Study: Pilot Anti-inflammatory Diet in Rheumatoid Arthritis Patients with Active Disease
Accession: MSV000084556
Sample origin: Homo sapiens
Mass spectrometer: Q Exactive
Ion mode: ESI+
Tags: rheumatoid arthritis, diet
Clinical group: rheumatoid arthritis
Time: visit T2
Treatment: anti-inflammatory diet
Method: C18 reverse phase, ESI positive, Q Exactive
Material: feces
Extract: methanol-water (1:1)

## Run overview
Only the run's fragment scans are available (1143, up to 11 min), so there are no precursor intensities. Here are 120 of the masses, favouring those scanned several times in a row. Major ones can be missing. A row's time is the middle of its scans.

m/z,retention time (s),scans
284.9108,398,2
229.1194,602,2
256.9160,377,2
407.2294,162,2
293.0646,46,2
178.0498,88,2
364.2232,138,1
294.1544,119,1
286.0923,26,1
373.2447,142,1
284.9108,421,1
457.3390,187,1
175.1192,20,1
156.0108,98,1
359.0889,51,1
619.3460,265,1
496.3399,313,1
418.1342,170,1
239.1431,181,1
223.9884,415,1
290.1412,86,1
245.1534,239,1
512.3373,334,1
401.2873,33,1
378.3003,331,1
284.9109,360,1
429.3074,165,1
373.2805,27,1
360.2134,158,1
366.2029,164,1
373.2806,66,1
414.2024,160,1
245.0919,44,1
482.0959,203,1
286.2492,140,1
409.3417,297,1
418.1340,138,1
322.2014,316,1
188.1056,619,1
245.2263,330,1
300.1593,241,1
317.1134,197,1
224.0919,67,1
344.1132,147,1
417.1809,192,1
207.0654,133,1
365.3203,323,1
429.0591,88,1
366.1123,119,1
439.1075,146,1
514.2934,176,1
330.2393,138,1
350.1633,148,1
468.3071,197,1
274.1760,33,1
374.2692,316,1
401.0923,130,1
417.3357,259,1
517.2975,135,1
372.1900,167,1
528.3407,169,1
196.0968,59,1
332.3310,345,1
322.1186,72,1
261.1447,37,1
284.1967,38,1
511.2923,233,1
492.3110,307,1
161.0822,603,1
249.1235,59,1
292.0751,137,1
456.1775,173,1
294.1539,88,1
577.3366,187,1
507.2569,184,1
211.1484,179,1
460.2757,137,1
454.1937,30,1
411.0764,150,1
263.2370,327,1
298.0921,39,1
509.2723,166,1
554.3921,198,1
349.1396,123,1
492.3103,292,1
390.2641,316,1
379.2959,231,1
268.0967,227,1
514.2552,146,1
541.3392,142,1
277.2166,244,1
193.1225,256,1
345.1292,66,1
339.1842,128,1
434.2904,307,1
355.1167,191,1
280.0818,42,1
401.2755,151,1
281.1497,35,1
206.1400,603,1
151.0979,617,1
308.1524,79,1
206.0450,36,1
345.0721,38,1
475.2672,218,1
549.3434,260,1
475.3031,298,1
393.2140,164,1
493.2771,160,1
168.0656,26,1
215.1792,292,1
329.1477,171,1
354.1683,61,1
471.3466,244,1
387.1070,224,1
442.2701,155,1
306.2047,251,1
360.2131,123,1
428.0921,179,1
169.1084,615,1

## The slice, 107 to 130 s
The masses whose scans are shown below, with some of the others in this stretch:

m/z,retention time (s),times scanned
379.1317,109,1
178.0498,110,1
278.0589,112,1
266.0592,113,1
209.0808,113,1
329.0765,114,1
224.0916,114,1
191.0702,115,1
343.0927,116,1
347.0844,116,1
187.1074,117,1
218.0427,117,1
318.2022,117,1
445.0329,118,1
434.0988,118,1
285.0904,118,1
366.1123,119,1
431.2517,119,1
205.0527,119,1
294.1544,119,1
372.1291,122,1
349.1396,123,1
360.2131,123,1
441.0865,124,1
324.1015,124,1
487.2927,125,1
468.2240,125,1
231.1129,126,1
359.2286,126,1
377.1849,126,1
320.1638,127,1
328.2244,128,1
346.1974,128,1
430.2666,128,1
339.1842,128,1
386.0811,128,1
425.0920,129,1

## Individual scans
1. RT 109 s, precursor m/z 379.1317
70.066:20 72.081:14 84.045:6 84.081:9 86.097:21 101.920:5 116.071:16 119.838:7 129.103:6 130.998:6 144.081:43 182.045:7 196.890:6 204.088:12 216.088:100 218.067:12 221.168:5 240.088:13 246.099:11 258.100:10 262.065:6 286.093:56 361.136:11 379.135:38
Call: Fragments with one fitting formula: 144.081 C10H10N+, 116.071 C5H10NO2+, 86.097 C5H12N+, 84.081 C5H10N+, 72.081 C4H10N+, 70.066 C4H8N+. Possible markers: 86.097 (leucine or isoleucine immonium), 70.066 (proline immonium). Formula: undetermined. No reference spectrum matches.

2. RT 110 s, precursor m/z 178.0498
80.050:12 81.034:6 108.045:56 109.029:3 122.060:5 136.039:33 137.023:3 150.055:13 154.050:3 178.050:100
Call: Ion formula C9H8NO3+; adduct and structure open. Estimated probability 1.00. Likely class: Benzene and substituted derivatives.
Peak formulas, by exact mass: 178.050 = C9H8NO3+ (precursor); 150.055 = C8H8NO2+ (loss of CO); 137.023 = C7H5O3+ (loss of C2H3N); 136.039 = C7H6NO2+ (loss of C2H2O); 122.060 = C7H8NO+ (loss of C2O2); 109.029 = C6H5O2+ (loss of C3H3NO); 108.045 = C6H6NO+ (loss of C3H2O2); 81.034 = C5H5O+ (loss of C4H3NO2); 80.050 = C5H6N+ (loss of C4H2O3)

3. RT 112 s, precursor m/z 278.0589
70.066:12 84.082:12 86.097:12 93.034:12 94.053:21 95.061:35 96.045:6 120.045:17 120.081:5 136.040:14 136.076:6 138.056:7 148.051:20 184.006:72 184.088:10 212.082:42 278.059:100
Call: C12H12N3O3S+; most likely C12H11N3O3S as [M+H]+. No structure assigned. Estimated probability 0.99.
Candidates for C12H11N3O3S [M+H]+, with the chance of each: N-[4-(pyridin-2-ylsulfamoyl)phenyl]formamide, O=CNc1ccc(S(=O)(=O)Nc2ccccn2)cc1 (in silico), p=0.21; none of these, p=0.79
Peak formulas, by exact mass: 278.059 = C12H12N3O3S+ (precursor); 212.082 = C12H10N3O+ (loss of H2O2S); 184.088 = C11H10N3+ (loss of CH2O3S); 184.006 = C7H6NO3S+ (loss of C5H6N2); 148.051 = C7H6N3O+; 138.056 = C7H8NO2+; 136.076 = C8H10NO+; 136.040 = C7H6NO2+; 120.081 = C8H10N+; 120.045 = C7H6NO+; 96.045 = C5H6NO+; 95.061 = C5H7N2+; 94.053 = C5H6N2+•; 93.034 = C6H5O+; 70.066 = C4H8N+

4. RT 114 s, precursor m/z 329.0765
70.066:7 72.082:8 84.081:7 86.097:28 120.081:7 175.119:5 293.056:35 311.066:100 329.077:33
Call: Ion formula C16H13N2O6+; adduct and structure open. Estimated probability 0.98.
Peak formulas, by exact mass: 329.077 = C16H13N2O6+ (precursor); 311.066 = C16H11N2O5+ (loss of H2O); 293.056 = C16H9N2O4+ (loss of 2 H2O)

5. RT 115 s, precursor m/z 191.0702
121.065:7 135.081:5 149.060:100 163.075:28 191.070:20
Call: Ion formula C11H11O3+; adduct and structure open. Estimated probability 1.00.
Peak formulas, by exact mass: 191.070 = C11H11O3+ (precursor); 163.075 = C10H11O2+ (loss of CO); 149.060 = C9H9O2+ (loss of C2H2O); 135.081 = C9H11O+ (loss of C2O2); 121.065 = C8H9O+ (loss of C3H2O2)

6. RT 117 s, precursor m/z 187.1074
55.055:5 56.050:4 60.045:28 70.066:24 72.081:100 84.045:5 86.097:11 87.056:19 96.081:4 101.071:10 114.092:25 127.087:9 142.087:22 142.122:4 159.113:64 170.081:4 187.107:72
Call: Ion formula C8H15N2O3+; adduct and structure open. Estimated probability 1.00.
Peak formulas, by exact mass: 187.107 = C8H15N2O3+ (precursor); 170.081 = C8H12NO3+ (loss of NH3); 159.113 = C7H15N2O2+ (loss of CO); 142.087 = C7H12NO2+ (loss of CH3NO); 127.087 = C6H11N2O+ (loss of C2H4O2); 114.092 = C6H12NO+ (loss of C2H3NO2); 101.071 = C4H9N2O+ (loss of C4H6O2); 96.081 = C6H10N+ (loss of C2H5NO3); 87.056 = C3H7N2O+; 86.097 = C5H12N+; 84.045 = C4H6NO+; 72.081 = C4H10N+; 70.066 = C4H8N+; 60.045 = C2H6NO+; 56.050 = C3H6N+; 55.055 = C4H7+

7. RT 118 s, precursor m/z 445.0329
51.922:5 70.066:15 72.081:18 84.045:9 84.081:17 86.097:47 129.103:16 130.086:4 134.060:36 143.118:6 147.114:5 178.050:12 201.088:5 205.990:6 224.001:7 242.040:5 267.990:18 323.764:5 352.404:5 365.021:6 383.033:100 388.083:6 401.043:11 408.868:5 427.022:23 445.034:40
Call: Losses from the precursor: H2O to 427.022, CO2 to 401.043. Fragments with one fitting formula: 143.118 C7H15N2O+, 129.103 C6H13N2O+, 86.097 C5H12N+, 84.081 C5H10N+, 84.045 C4H6NO+, 72.081 C4H10N+. Possible markers: 86.097 (leucine or isoleucine immonium), 84.081 (lysine or pipecolate immonium). Candidate ion formulas, none certain: C11H17N4O11S2+ 0.09. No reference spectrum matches.

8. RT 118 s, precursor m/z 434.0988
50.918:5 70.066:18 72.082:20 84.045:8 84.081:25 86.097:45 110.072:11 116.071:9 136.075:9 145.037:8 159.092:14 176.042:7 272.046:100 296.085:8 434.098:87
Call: C17H21N3NaO7S+; most likely C17H21N3O7S as [M+Na]+. No structure assigned. Another ion of the same compound would help confirm this. Estimated probability 0.85.
Peak formulas, by exact mass: 434.098 = C17H21N3NaO7S+ (precursor); 272.046 = C11H11N3NaO2S+; 159.092 = C10H11N2+; 145.037 = C6H6N2NaO+; 136.075 = C8H10NO+; 116.071 = C5H10NO2+; 110.072 = C5H8N3+; 86.097 = C5H12N+; 84.081 = C5H10N+; 84.045 = C4H6NO+; 72.082 = C4H10N+; 70.066 = C4H8N+

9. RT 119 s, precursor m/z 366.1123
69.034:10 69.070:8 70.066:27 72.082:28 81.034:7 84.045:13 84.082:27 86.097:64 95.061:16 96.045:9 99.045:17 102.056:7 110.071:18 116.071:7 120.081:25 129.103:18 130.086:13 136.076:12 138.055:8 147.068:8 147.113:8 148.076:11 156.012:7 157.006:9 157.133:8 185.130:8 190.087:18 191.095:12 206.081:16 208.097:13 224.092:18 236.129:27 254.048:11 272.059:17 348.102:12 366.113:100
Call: Losses from the precursor: H2O to 348.102. Candidate ion formulas, none certain: C16H20N3O5S+ 0.55. The first would be C16H19N3O5S as [M+H]+. Assuming C16H20N3O5S+: assigned ions: 348.102 C16H18N3O4S+, 272.059 C11H14NO5S+, 254.048 C11H12NO4S+, 236.129 C13H18NO3+, 224.092 C11H14NO4+, 208.097 C11H14NO3+, 206.081 C11H12NO3+, 190.087 C11H12NO2+, 157.006 C5H5N2O2S+, 156.012 C6H6NO2S+, 148.076 C9H10NO+, 147.113 C6H15N2O2+, 138.055 C7H8NO2+, 136.076 C8H10NO+, 130.086 C6H12NO2+, 129.103 C6H13N2O+, 120.081 C8H10N+, 116.071 C5H10NO2+, 110.071 C5H8N3+, 102.056 C4H8NO2+, 99.045 C5H7O2+, 96.045 C5H6NO+, 95.061 C5H7N2+, 86.097 C5H12N+, 84.082 C5H10N+, 84.045 C4H6NO+, 81.034 C5H5O+, 72.082 C4H10N+, 70.066 C4H8N+, 69.070 C5H9+, 69.034 C4H5O+. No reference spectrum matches.

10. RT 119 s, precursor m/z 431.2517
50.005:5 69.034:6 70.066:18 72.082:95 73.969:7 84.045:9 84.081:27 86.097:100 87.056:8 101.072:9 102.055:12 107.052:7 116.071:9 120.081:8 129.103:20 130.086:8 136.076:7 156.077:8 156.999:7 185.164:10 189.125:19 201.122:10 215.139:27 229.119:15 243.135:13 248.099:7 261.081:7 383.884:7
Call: [M+H]+ of C19H34N4O7; a weak lead is CCC(C)C(N)C(=O)NC(C)C(=O)NC(C(=O)NC(CCC(=O)O)C(=O)O)C(C)C or something close to it. Estimated probability 0.51.
Peak formulas, by exact mass: 243.135 = C11H19N2O4+; 229.119 = C10H17N2O4+; 215.139 = C10H19N2O3+; 185.164 = C10H21N2O+; 156.077 = C6H10N3O2+; 136.076 = C8H10NO+; 130.086 = C6H12NO2+; 129.103 = C6H13N2O+; 120.081 = C8H10N+; 116.071 = C5H10NO2+; 102.055 = C4H8NO2+; 101.072 = C4H9N2O+; 87.056 = C3H7N2O+; 86.097 = C5H12N+; 84.081 = C5H10N+; 84.045 = C4H6NO+; 72.082 = C4H10N+; 70.066 = C4H8N+; 69.034 = C4H5O+

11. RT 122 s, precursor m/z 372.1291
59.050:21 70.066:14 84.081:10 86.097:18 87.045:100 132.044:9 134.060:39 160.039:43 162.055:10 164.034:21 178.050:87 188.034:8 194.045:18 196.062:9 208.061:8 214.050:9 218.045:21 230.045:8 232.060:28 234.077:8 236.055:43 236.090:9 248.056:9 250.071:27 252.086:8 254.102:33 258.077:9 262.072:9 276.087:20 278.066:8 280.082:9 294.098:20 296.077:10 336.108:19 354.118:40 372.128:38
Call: C16H22NO9+; most likely C16H21NO9 as [M+H]+. No structure assigned. Estimated probability 0.95.
Peak formulas, by exact mass: 372.128 = C16H22NO9+ (precursor); 354.118 = C16H20NO8+ (loss of H2O); 336.108 = C16H18NO7+ (loss of 2 H2O); 296.077 = C13H14NO7+ (loss of C3H8O2); 294.098 = C14H16NO6+ (loss of C2H6O3); 280.082 = C13H14NO6+ (loss of C3H8O3); 278.066 = C13H12NO6+; 276.087 = C14H14NO5+; 262.072 = C13H12NO5+; 258.077 = C14H12NO4+; 254.102 = C12H16NO5+; 252.086 = C12H14NO5+; 250.071 = C12H12NO5+; 236.055 = C11H10NO5+; 234.077 = C12H12NO4+; 208.061 = C10H10NO4+; 196.062 = C9H10NO4+; 194.045 = C9H8NO4+; 188.034 = C10H6NO3+; 178.050 = C9H8NO3+; 164.034 = C8H6NO3+; 162.055 = C9H8NO2+; 160.039 = C9H6NO2+; 134.060 = C8H8NO+; 132.044 = C8H6NO+; 87.045 = C4H7O2+; 86.097 = C5H12N+; 84.081 = C5H10N+; 70.066 = C4H8N+; 59.050 = C3H7O+

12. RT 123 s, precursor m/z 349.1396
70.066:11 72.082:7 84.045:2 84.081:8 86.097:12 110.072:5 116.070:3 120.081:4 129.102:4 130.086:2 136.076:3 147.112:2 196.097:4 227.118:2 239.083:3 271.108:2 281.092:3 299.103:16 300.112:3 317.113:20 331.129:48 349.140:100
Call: C17H21N2O6+; most likely C17H20N2O6 as [M+H]+. No structure assigned. Estimated probability 0.85.
Peak formulas, by exact mass: 349.140 = C17H21N2O6+ (precursor); 331.129 = C17H19N2O5+ (loss of H2O); 317.113 = C16H17N2O5+ (loss of CH4O); 299.103 = C16H15N2O4+; 281.092 = C16H13N2O3+; 271.108 = C15H15N2O3+ (loss of C2H6O3); 239.083 = C14H11N2O2+; 227.118 = C14H15N2O+; 196.097 = C10H14NO3+; 136.076 = C8H10NO+; 130.086 = C6H12NO2+; 129.102 = C6H13N2O+; 120.081 = C8H10N+; 116.070 = C5H10NO2+; 86.097 = C5H12N+; 84.081 = C5H10N+; 84.045 = C4H6NO+; 72.082 = C4H10N+; 70.066 = C4H8N+

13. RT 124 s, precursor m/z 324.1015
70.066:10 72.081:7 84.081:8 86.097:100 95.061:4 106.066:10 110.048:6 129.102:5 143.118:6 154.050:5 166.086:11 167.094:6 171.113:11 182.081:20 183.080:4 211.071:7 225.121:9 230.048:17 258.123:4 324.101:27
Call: Tentative composition C14H18N3O4S+. Estimated probability 0.53.
Peak formulas, by exact mass: 324.101 = C14H18N3O4S+ (precursor); 258.123 = C14H16N3O2+ (loss of H2O2S); 230.048 = C9H12NO4S+ (loss of C5H6N2); 211.071 = C9H11N2O4+; 182.081 = C9H12NO3+; 171.113 = C8H15N2O2+; 166.086 = C9H12NO2+; 154.050 = C7H8NO3+; 129.102 = C6H13N2O+; 106.066 = C7H8N+; 95.061 = C5H7N2+; 86.097 = C5H12N+; 84.081 = C5H10N+; 72.081 = C4H10N+; 70.066 = C4H8N+

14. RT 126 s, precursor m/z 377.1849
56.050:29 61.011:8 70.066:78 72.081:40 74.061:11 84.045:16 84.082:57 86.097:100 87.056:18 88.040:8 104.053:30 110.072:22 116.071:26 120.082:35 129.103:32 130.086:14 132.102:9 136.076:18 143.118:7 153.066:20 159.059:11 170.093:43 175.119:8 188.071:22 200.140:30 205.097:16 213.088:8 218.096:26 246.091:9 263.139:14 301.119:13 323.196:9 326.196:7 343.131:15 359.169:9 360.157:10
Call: C15H29N4O5S+; most likely C15H28N4O5S as [M+H]+. No structure assigned. Estimated probability 0.91.
Peak formulas, by exact mass: 263.139 = C14H19N2O3+; 246.091 = C9H16N3O3S+; 218.096 = C8H16N3O2S+; 213.088 = C9H13N2O4+; 205.097 = C11H13N2O2+; 200.140 = C9H18N3O2+; 188.071 = C11H10NO2+; 175.119 = C6H15N4O2+; 170.093 = C7H12N3O2+; 159.059 = C6H11N2OS+; 153.066 = C7H9N2O2+; 143.118 = C7H15N2O+; 136.076 = C8H10NO+; 132.102 = C6H14NO2+; 130.086 = C6H12NO2+; 129.103 = C6H13N2O+; 120.082 = C8H10N+; 116.071 = C5H10NO2+; 110.072 = C5H8N3+; 104.053 = C4H10NS+; 88.040 = C3H6NO2+; 87.056 = C3H7N2O+; 86.097 = C5H12N+; 84.082 = C5H10N+; 84.045 = C4H6NO+; 74.061 = C3H8NO+; 72.081 = C4H10N+; 70.066 = C4H8N+; 61.011 = C2H5S+; 56.050 = C3H6N+

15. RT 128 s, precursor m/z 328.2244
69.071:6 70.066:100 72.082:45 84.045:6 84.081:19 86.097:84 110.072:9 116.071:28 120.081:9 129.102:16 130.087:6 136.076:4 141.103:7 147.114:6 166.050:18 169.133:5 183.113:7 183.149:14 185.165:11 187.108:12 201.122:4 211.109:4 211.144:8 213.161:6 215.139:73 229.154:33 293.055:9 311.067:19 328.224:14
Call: C16H30N3O4+; most likely C16H29N3O4 as [M+H]+. No structure assigned. Estimated probability 0.96.
Peak formulas, by exact mass: 328.224 = C16H30N3O4+ (precursor); 229.154 = C11H21N2O3+ (loss of C5H9NO); 215.139 = C10H19N2O3+; 213.161 = C11H21N2O2+; 211.144 = C11H19N2O2+; 211.109 = C10H15N2O3+; 187.108 = C8H15N2O3+; 185.165 = C10H21N2O+; 183.149 = C10H19N2O+; 183.113 = C9H15N2O2+; 169.133 = C9H17N2O+; 166.050 = C8H8NO3+; 147.114 = C6H15N2O2+; 141.103 = C7H13N2O+; 136.076 = C8H10NO+; 130.087 = C6H12NO2+; 129.102 = C6H13N2O+; 120.081 = C8H10N+; 116.071 = C5H10NO2+; 110.072 = C5H8N3+; 86.097 = C5H12N+; 84.081 = C5H10N+; 84.045 = C4H6NO+; 72.082 = C4H10N+; 70.066 = C4H8N+; 69.071 = C5H9+

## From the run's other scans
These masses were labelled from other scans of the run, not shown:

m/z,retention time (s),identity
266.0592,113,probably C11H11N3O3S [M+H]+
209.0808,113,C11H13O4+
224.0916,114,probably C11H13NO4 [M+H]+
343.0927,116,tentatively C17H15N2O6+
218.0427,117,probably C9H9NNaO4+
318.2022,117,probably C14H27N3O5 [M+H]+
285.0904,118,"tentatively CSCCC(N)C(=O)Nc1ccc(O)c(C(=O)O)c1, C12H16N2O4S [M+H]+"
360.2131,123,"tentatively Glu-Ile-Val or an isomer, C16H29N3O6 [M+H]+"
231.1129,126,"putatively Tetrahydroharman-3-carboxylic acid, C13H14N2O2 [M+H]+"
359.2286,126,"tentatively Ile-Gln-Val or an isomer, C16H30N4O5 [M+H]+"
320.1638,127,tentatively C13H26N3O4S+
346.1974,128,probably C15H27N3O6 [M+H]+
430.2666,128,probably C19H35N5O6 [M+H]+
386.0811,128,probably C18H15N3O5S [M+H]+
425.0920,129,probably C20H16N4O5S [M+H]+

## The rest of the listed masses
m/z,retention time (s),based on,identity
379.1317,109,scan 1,unknown
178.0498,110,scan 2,C9H8NO3+
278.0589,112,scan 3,probably C12H11N3O3S [M+H]+
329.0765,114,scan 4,C16H13N2O6+
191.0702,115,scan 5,C11H11O3+
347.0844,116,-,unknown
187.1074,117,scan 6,C8H15N2O3+
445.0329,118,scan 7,unknown
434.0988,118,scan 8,probably C17H21N3O7S [M+Na]+
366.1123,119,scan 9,unknown
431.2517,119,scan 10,"tentatively CCC(C)C(N)C(=O)NC(C)C(=O)NC(C(=O)NC(CCC(=O)O)C(=O)O)C(C)C or an isomer, C19H34N4O7 [M+H]+"
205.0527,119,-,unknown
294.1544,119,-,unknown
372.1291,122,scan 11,probably C16H21NO9 [M+H]+
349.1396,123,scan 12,probably C17H20N2O6 [M+H]+
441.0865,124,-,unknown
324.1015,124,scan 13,tentatively C14H18N3O4S+
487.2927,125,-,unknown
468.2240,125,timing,probably [M+K]+ of the molecule that gives 430.2666 (C19H35N5O6)
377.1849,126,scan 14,probably C15H28N4O5S [M+H]+
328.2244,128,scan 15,probably C16H29N3O4 [M+H]+
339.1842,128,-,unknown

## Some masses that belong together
- At 128 s, 2 masses probably come from one molecule, C19H35N5O6: 430.2666 [M+H]+ and 468.2240 [M+K]+.